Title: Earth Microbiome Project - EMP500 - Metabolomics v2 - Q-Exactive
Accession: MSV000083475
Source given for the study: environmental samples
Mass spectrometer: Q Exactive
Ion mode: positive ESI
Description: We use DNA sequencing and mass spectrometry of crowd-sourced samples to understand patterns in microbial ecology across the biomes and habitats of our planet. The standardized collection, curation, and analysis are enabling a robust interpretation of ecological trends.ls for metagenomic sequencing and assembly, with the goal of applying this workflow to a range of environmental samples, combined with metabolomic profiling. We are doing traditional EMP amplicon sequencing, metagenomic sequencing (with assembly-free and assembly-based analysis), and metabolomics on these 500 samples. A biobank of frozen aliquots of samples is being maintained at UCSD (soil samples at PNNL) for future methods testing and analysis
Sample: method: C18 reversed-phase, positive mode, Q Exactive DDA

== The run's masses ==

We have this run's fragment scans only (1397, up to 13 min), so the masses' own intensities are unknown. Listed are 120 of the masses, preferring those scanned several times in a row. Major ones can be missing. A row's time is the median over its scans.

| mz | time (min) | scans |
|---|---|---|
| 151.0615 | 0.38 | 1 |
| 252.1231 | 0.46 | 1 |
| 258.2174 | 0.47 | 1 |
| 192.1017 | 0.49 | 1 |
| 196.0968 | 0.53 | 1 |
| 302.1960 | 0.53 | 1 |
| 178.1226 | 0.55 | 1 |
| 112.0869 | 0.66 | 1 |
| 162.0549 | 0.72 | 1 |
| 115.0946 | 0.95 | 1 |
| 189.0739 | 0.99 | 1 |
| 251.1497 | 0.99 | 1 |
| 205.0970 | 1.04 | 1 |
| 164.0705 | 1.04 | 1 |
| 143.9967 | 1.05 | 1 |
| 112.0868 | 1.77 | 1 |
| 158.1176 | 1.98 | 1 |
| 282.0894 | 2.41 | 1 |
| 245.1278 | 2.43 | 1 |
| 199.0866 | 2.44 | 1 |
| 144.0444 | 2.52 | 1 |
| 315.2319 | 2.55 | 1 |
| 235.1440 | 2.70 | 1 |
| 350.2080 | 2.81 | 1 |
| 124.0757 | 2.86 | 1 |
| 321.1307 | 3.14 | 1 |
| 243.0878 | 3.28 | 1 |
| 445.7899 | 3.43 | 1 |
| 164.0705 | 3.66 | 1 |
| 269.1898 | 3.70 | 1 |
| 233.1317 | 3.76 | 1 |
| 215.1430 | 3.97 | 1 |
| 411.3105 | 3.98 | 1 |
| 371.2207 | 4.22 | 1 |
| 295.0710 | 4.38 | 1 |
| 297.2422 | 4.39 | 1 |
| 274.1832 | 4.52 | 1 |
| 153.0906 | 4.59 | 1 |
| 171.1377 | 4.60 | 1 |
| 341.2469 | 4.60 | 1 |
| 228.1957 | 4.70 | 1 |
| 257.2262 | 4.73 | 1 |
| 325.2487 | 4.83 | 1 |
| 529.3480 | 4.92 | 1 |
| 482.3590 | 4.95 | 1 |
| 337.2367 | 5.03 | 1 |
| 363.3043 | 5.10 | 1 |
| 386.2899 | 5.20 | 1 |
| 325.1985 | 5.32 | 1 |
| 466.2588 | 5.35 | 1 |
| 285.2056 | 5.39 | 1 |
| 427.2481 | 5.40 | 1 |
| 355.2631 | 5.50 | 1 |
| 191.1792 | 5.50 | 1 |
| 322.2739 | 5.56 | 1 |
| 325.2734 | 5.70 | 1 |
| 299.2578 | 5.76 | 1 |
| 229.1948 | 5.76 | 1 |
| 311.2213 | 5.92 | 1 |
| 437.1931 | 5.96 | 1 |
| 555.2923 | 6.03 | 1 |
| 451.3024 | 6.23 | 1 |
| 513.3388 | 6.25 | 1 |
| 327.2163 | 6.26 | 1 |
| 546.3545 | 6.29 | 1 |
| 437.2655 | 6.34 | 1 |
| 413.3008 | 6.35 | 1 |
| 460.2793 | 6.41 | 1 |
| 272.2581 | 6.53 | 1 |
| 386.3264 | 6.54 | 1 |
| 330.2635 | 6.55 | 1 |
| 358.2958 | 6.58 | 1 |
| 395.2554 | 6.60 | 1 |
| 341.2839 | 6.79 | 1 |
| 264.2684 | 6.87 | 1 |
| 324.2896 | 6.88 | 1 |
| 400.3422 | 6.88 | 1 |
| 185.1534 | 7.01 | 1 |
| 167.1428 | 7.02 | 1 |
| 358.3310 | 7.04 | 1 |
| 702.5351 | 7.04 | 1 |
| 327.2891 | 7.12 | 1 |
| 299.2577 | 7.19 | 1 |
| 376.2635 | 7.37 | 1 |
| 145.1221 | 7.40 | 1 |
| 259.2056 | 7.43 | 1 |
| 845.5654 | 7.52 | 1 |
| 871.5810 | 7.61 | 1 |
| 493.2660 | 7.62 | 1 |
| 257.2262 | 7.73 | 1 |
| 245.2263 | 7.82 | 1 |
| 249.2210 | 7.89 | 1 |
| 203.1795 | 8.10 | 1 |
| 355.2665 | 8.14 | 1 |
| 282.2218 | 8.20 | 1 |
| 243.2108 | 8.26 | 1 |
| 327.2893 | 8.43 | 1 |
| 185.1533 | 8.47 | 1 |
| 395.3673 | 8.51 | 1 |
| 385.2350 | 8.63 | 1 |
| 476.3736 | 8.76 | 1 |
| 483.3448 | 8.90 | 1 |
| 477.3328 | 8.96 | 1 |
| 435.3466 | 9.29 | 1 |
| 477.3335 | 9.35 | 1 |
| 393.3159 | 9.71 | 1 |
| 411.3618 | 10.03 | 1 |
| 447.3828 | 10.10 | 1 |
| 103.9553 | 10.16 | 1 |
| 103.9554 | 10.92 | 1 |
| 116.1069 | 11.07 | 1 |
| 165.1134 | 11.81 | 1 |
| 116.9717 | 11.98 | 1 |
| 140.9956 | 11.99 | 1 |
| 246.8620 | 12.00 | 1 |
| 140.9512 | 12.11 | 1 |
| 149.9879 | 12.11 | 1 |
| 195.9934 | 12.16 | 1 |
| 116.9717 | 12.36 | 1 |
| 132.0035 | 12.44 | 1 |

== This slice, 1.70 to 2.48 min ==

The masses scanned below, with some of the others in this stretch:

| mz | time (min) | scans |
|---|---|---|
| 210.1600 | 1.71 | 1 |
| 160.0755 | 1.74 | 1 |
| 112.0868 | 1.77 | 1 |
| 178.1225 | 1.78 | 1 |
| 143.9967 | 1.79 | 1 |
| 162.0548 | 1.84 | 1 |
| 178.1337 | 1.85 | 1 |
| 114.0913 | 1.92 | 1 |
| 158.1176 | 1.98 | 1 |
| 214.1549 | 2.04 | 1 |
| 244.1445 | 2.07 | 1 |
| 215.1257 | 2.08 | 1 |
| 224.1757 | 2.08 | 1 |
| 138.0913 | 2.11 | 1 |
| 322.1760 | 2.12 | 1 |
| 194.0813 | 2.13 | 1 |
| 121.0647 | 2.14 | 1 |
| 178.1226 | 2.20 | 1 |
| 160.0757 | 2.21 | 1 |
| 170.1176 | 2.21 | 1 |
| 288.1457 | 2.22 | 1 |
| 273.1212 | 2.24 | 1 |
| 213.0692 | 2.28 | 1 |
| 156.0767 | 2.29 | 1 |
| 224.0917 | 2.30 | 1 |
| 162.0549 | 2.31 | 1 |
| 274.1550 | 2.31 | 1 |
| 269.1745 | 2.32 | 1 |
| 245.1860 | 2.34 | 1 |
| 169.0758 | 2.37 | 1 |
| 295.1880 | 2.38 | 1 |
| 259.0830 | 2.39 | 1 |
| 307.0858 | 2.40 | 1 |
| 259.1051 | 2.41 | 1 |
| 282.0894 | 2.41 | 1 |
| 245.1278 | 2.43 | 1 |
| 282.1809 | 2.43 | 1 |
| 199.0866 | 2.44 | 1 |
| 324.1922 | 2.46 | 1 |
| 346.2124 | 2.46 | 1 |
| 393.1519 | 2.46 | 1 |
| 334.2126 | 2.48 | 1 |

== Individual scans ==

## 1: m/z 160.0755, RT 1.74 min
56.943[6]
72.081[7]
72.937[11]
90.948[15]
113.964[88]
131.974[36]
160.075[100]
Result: Composition C10H10NO+; not identified further. A better scan would help confirm this. Some main peaks are unassigned, so the spectrum may be mixed.

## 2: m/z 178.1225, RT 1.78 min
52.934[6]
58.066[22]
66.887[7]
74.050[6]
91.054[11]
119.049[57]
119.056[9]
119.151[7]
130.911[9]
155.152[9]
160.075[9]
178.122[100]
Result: Likely formula C11H15NO ([M+H]+, ion C11H16NO+). A better scan would help confirm this.
Peak formulas, by exact mass: 58.066 C3H8N+ (loss of C8H8O) | 91.054 C7H7+ (loss of C4H9NO) | 119.049 C8H7O+ (loss of C3H9N) | 178.122 C11H16NO+ precursor
Ranked candidates for C11H16NO [M]+: trimethyl(phenacyl)azanium, C[N+](C)(C)CC(=O)c1ccccc1 0.11 | something else 0.89

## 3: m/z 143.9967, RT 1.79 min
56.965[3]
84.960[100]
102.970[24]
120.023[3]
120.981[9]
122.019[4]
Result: Likely inorganic or metal-containing ion.

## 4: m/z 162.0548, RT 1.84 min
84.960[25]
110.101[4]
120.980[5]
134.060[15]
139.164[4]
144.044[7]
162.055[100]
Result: Best ion formula, uncertain: C9H8NO2+.

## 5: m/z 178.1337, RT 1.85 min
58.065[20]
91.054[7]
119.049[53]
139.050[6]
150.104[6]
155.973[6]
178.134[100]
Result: Best ion formula, uncertain: C10H16N3+. A better scan would help confirm this.

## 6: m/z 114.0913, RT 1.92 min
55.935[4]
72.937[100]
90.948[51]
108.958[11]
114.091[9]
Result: Best ion formula, uncertain: C6H12NO+. Some main peaks are unassigned, so the spectrum may be mixed.

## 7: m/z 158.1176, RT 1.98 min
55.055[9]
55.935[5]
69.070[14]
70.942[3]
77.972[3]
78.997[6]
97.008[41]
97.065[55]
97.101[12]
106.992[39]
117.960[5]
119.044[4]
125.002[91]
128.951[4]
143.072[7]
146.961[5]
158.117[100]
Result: Composition C8H16NO2+; not identified further. A better scan would help confirm this.

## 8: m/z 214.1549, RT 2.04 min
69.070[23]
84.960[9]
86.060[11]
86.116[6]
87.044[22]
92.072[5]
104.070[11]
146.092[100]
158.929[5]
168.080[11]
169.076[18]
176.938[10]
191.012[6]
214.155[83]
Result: Likely formula C10H19N3O2 ([M+H]+, ion C10H20N3O2+).
Peak formulas, by exact mass: 69.070 C5H9+ (loss of C5H11N3O2) | 86.060 C4H8NO+ (loss of C6H12N2O) | 87.044 C4H7O2+ (loss of C6H13N3) | 104.070 C4H10NO2+ (loss of C6H10N2) | 146.092 C5H12N3O2+ (loss of C5H8) | 214.155 C10H20N3O2+ precursor
Ranked candidates for C10H19N3O2 [M+H]+: N-(3-carboxypropyl)-N-(3-methyl-2-butenyl) guanidine, CC(C)=CCN(CCCC(=O)O)C(=N)N 0.20 | CC(C)=CCNC(N)=NCCCC(=O)O 0.10 | CC(C)=CCOC(=O)CCCN=C(N)N (in silico) 0.06 | something else 0.64

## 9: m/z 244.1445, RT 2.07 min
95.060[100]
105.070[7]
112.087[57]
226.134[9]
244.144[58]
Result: Likely formula C14H17N3O ([M+H]+, ion C14H18N3O+).
Peak formulas, by exact mass: 95.060 C5H7N2+ (loss of C9H11NO) | 105.070 C8H9+ (loss of C6H9N3O) | 112.087 C5H10N3+ (loss of C9H8O) | 226.134 C14H16N3+ (loss of H2O) | 244.144 C14H18N3O+ precursor

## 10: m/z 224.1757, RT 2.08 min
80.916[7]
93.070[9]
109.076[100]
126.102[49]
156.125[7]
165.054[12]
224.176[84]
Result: Likely formula C12H21N3O ([M+H]+, ion C12H22N3O+).
Peak formulas, by exact mass: 93.070 C7H9+ (loss of C5H13N3O) | 109.076 C6H9N2+ (loss of C6H13NO) | 126.102 C6H12N3+ (loss of C6H10O) | 224.176 C12H22N3O+ precursor

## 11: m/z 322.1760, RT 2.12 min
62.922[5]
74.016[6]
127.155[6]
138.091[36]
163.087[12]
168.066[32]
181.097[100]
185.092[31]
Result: Candidate ion formulas, none certain: C16H24N3O4+, score 0.87. The first would be C16H23N3O4 as [M+H]+. Under C16H24N3O4+: fragments: 185.092 C8H13N2O3+, 181.097 C9H13N2O2+, 168.066 C8H10NO3+, 163.087 C9H11N2O+, 138.091 C8H12NO+. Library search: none.

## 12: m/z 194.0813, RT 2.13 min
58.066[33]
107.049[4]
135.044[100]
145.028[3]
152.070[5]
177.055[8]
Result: Composition C10H12NO3+; not identified further.
Peak formulas, by exact mass: 58.066 C3H8N+ (loss of C7H4O3) | 107.049 C7H7O+ (loss of C3H5NO2) | 135.044 C8H7O2+ (loss of C2H5NO) | 152.070 C8H10NO2+ (loss of C2H2O) | 177.055 C10H9O3+ (loss of NH3)
Ranked candidates for C10H11NO3 [M+H]+: Phenylacetylglycine, O=C(O)CNC(=O)Cc1ccccc1 0.22 | something else 0.78

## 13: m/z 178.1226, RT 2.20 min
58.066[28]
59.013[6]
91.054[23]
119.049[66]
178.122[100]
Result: Composition C11H16NO+; not identified further. Likely class: Benzene and substituted derivatives.
Peak formulas, by exact mass: 58.066 C3H8N+ (loss of C8H8O) | 91.054 C7H7+ (loss of C4H9NO) | 119.049 C8H7O+ (loss of C3H9N) | 178.122 C11H16NO+ precursor
Ranked candidates for C11H16NO [M]+: (3-formylphenyl)methyl-trimethylazanium, C[N+](C)(C)Cc1cccc(C=O)c1 0.34 | (2-formylphenyl)methyl-trimethylazanium, C[N+](C)(C)Cc1ccccc1C=O 0.27 | trimethyl(phenacyl)azanium, C[N+](C)(C)CC(=O)c1ccccc1 0.16 | (4-formylphenyl)methyl-trimethylazanium, C[N+](C)(C)Cc1ccc(C=O)cc1 0.04 | something else 0.19

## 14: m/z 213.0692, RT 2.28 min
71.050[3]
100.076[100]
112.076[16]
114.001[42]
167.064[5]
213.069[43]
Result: Likely formula C9H12N2O2S ([M+H]+, ion C9H13N2O2S+).
Peak formulas, by exact mass: 100.076 C5H10NO+ (loss of C4H3NOS) | 112.076 C6H10NO+ (loss of C3H3NOS) | 114.001 C4H4NOS+ (loss of C5H9NO) | 167.064 C8H11N2S+ (loss of CH2O2) | 213.069 C9H13N2O2S+ precursor

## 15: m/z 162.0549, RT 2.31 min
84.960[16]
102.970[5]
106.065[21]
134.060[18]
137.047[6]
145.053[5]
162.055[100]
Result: Composition C9H8NO2+; not identified further.
Peak formulas, by exact mass: 106.065 C7H8N+ (loss of C2O2) | 134.060 C8H8NO+ (loss of CO) | 137.047 C7H7NO2+• | 162.055 C9H8NO2+ precursor
Ranked candidates for C9H7NO2 [M+H]+: 1-Methylisatin, CN1C(=O)C(=O)c2ccccc21 0.41 | Cn1c2occc2c2ccoc21 0.03 | something else 0.56

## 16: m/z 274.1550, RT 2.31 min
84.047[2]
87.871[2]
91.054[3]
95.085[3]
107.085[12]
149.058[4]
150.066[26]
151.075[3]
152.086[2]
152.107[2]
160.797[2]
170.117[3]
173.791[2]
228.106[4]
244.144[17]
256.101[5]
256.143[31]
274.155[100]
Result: Likely formula C15H19N3O2 ([M+H]+, ion C15H20N3O2+).
Peak formulas, by exact mass: 91.054 C7H7+ (loss of C8H13N3O2) | 95.085 C7H11+ (loss of C8H9N3O2) | 107.085 C8H11+ (loss of C7H9N3O2) | 149.058 C7H7N3O+• | 150.066 C7H8N3O+ (loss of C8H12O) | 151.075 C9H11O2+ (loss of C6H9N3) | 152.107 C9H14NO+ (loss of C6H6N2O) | 170.117 C9H16NO2+ (loss of C6H4N2) | 244.144 C14H18N3O+ (loss of CH2O) | 256.143 C15H18N3O+ (loss of H2O) | 274.155 C15H20N3O2+ precursor
Ranked candidates for C15H19N3O2 [M+H]+: O=c1[nH]c2ccc(NC3CCOC34CCCC4)cc2[nH]1 (in silico) 0.12 | CC1(C)C(Nc2ccc3[nH]c(=O)[nH]c3c2)C2CCOC21 0.03 | something else 0.85

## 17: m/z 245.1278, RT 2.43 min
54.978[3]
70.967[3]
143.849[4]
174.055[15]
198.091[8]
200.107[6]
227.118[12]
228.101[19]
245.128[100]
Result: Likely formula C14H16N2O2 ([M+H]+, ion C14H17N2O2+).
Peak formulas, by exact mass: 174.055 C10H8NO2+ (loss of C4H9N) | 198.091 C13H12NO+ (loss of CH5NO) | 200.107 C13H14NO+ (loss of CH3NO) | 227.118 C14H15N2O+ (loss of H2O) | 228.101 C14H14NO2+ (loss of NH3) | 245.128 C14H17N2O2+ precursor

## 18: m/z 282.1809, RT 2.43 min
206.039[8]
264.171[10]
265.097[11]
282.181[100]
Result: Best ion formula, uncertain: C14H24N3O3+. Another ion of the same compound would help confirm this.

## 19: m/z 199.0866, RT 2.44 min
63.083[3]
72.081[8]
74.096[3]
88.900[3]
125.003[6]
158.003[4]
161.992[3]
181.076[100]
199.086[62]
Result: Likely formula C12H10N2O ([M+H]+, ion C12H11N2O+).
Peak formulas, by exact mass: 181.076 C12H9N2+ (loss of H2O) | 199.086 C12H11N2O+ precursor
Ranked candidates for C12H10N2O [M+H]+: OCc1nccc2c1[nH]c1ccccc12 0.18 | 9H-pyrido[3,4-b]indol-3-ylmethanol, OCc1cc2c(cn1)[nH]c1ccccc12 0.09 | something else 0.73

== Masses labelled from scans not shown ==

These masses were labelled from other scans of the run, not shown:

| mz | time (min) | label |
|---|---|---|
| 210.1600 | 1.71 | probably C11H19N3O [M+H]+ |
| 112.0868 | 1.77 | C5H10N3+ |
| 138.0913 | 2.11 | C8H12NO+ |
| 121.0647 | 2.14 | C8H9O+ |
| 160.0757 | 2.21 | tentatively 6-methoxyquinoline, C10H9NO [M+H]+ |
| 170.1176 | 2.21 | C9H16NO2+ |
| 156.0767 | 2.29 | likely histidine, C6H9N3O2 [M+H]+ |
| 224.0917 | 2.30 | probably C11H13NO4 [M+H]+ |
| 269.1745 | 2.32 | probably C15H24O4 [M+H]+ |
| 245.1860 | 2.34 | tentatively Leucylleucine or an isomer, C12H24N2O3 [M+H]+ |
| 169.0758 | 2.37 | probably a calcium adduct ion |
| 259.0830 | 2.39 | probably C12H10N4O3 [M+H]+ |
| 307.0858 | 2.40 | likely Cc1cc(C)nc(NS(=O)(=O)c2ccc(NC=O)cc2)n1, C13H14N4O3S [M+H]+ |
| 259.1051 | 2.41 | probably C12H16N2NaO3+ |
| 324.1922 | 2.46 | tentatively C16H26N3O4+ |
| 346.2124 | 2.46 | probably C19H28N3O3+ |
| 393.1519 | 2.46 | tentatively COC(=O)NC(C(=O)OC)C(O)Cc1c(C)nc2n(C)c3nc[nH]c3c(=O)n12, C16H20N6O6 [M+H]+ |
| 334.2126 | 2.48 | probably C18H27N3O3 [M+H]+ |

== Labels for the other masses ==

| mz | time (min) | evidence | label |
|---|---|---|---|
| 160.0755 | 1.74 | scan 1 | probably C10H10NO+ (the spectrum may be mixed) |
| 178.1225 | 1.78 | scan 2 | probably C11H15NO [M+H]+ |
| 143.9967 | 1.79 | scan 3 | probably an inorganic or metal-containing ion |
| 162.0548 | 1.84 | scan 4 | tentatively C9H8NO2+ |
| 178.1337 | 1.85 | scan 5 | tentatively C10H16N3+ |
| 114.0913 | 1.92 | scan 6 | tentatively C6H12NO+ (the spectrum may be mixed) |
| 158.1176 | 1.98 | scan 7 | probably C8H16NO2+ |
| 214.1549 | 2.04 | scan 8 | probably C10H19N3O2 [M+H]+ |
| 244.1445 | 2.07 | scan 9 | probably C14H17N3O [M+H]+ |
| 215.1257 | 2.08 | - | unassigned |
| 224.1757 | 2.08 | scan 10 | probably C12H21N3O [M+H]+ |
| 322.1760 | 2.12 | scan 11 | unassigned |
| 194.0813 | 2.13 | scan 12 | C10H12NO3+ |
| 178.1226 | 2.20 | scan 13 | C11H16NO+ |
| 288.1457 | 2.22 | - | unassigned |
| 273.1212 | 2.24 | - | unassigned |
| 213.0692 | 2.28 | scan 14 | probably C9H12N2O2S [M+H]+ |
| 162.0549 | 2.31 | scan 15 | C9H8NO2+ |
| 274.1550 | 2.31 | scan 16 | probably C15H19N3O2 [M+H]+ |
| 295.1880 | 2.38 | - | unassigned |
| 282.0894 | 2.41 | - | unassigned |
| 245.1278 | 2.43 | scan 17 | probably C14H16N2O2 [M+H]+ |
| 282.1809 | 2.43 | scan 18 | tentatively C14H24N3O3+ |
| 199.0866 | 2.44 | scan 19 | probably C12H10N2O [M+H]+ |